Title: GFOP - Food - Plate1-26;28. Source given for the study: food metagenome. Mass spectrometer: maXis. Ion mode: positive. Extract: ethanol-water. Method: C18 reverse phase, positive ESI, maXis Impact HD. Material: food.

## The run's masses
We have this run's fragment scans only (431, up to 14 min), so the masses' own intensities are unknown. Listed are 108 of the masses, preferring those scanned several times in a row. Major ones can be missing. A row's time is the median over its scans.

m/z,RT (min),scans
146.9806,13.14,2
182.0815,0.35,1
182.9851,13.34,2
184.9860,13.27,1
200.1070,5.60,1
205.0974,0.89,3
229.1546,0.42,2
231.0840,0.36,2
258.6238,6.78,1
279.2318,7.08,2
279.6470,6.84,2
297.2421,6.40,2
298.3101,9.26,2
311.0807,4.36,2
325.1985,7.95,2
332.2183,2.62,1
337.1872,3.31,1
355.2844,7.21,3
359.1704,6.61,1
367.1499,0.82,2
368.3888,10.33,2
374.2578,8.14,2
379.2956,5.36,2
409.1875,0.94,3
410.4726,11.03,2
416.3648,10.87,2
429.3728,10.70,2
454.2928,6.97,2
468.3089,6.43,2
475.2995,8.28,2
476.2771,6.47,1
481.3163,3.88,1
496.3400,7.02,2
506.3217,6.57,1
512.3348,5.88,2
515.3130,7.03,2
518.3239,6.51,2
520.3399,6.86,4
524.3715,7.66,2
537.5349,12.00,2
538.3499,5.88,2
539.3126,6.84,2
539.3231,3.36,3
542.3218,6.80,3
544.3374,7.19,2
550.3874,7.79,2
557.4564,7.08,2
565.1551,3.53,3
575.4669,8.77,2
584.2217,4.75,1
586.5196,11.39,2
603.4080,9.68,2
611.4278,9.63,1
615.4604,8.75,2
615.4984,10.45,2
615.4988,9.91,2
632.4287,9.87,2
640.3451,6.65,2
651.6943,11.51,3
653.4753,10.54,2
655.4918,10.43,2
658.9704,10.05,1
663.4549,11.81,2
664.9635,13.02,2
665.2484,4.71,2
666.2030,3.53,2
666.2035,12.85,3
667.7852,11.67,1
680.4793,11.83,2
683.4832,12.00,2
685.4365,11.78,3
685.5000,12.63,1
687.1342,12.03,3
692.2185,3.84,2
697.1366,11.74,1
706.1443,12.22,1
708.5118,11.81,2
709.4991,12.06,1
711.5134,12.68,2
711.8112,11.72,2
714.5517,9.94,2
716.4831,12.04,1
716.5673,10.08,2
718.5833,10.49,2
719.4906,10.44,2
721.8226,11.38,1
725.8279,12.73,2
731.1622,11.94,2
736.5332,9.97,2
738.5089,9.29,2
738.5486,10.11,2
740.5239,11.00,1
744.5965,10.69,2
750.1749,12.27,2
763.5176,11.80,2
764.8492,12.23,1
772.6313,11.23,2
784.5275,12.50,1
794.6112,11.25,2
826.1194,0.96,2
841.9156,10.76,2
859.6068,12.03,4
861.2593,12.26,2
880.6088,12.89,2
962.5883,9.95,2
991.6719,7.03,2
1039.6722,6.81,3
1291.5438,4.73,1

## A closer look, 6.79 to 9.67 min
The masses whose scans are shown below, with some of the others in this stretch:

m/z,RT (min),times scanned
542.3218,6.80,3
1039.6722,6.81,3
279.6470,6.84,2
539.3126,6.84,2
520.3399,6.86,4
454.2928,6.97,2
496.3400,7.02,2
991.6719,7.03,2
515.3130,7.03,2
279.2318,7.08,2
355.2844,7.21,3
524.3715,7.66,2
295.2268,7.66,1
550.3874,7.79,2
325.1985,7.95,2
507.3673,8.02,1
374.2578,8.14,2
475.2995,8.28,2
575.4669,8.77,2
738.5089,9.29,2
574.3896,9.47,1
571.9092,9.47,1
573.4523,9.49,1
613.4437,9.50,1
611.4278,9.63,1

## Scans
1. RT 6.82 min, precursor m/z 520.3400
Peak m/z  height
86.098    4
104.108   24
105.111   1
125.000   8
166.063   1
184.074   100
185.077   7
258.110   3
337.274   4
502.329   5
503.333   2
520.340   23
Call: lysophosphatidylcholine; LPC 18:2; C26H50NO7P; [M+H]+. The chain is known only by its carbons and double bonds.
Annotated peaks:
- 104.108 C5H14NO+
- 125.000 C2H6O4P+
- 184.074 C5H15NO4P+
- 520.340 C26H51NO7P+ (precursor)

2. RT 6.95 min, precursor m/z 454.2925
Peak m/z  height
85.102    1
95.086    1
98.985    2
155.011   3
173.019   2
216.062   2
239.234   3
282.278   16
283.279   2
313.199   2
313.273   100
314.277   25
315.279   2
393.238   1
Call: Level 3: LPE 16:0 | C21H44NO7P | [M+H]+.

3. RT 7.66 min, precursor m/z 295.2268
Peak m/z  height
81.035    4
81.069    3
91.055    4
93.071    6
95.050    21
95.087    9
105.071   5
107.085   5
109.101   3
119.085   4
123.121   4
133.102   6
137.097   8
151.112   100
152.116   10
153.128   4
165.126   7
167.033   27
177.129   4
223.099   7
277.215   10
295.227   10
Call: Likely formula C18H30O3 ([M+H]+, ion C18H31O3+). (p = 0.76).
Annotated peaks:
- 91.055 C7H7+
- 93.071 C7H9+
- 95.050 C6H7O+
- 95.087 C7H11+
- 105.071 C8H9+ (C10H22O3 lost)
- 133.102 C10H13+ (C8H18O3 lost)
- 137.097 C9H13O+ (C9H18O2 lost)
- 151.112 C10H15O+ (C8H16O2 lost)
- 153.128 C10H17O+ (C8H14O2 lost)
- 295.227 C18H31O3+ (precursor)

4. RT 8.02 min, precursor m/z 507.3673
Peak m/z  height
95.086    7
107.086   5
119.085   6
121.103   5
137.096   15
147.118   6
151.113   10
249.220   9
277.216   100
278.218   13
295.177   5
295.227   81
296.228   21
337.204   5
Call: Fragments with one fitting formula: 147.118 C11H15+, 107.086 C8H11+, 95.086 C7H11+.

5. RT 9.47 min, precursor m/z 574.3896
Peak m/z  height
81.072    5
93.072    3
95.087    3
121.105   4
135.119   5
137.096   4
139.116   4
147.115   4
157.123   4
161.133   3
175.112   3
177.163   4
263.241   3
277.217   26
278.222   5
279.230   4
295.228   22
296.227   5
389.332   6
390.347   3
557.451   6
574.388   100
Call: Fragments with one fitting formula: 161.133 C12H17+, 157.123 C9H17O2+.

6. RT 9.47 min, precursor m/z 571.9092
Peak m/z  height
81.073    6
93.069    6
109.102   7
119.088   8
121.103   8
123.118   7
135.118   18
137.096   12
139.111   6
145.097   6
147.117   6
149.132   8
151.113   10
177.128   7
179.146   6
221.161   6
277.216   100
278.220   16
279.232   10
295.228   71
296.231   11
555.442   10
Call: Fragments with one fitting formula: 151.113 C10H15O+, 145.097 C6H13N2O2+, 137.096 C9H13O+, 135.118 C10H15+.

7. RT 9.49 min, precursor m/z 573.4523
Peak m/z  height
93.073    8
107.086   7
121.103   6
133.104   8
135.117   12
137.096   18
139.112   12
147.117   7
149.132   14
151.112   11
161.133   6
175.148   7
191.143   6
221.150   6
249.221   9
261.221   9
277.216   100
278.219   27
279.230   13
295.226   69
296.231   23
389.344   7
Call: Fragments with one fitting formula: 161.133 C12H17+, 147.117 C11H15+, 139.112 C9H15O+, 137.096 C9H13O+, 135.117 C10H15+, 107.086 C8H11+.

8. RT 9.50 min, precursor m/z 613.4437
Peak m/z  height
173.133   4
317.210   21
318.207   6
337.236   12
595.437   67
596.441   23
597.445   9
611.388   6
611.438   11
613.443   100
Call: Likely formula C36H62O6 ([M+Na]+, ion C36H62NaO6+). (p = 0.78).
Annotated peaks:
- 173.133 C13H17+
- 317.210 C18H30NaO3+
- 337.236 C18H34NaO4+
- 595.437 C36H60NaO5+ (H2O lost)

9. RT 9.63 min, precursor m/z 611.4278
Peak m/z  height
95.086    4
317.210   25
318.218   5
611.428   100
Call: Best ion formula, uncertain: C36H60NaO6+. (p = 0.58).
Annotated peaks:
- 95.086 C7H11+
- 317.210 C18H30NaO3+
- 611.428 C36H60NaO6+ (precursor)

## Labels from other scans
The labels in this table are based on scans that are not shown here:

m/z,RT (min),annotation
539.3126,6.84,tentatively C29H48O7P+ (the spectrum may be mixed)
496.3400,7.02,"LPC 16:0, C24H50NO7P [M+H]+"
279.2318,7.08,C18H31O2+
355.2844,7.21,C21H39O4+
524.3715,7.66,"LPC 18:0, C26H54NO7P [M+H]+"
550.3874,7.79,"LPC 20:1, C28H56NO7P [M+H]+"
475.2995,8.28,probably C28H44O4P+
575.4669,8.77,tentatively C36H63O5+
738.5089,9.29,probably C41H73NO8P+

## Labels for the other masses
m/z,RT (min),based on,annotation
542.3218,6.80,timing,probably [M+Na]+ of the molecule that gives 520.3399 (LPC 18:2)
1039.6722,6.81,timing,probably [2M+H]+ of the molecule that gives 520.3399 (LPC 18:2)
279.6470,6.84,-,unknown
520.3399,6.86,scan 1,"LPC 18:2, C26H50NO7P [M+H]+"
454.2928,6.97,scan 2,"LPE 16:0, C21H44NO7P [M+H]+"
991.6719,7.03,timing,probably [2M+H]+ of the molecule that gives 496.3400 (LPC 16:0)
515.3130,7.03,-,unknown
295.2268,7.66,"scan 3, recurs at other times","probably C18H30O3 [M+H]+ (perhaps background, or a peak's tail)"
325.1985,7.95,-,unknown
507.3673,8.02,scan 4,unknown
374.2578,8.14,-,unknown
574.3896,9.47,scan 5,unknown
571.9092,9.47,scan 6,unknown
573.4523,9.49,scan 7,unknown
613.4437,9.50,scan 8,probably C36H62O6 [M+Na]+
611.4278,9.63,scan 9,tentatively C36H60NaO6+

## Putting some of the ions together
- At 6.86 min, 3 masses probably come from one molecule, LPC 18:2 (C26H50NO7P): 520.3399 [M+H]+, 542.3218 [M+Na]+ and 1039.6722 [2M+H]+.
- At 7.02 min, 2 masses probably come from one molecule, LPC 16:0 (C24H50NO7P): 496.3400 [M+H]+ and 991.6719 [2M+H]+.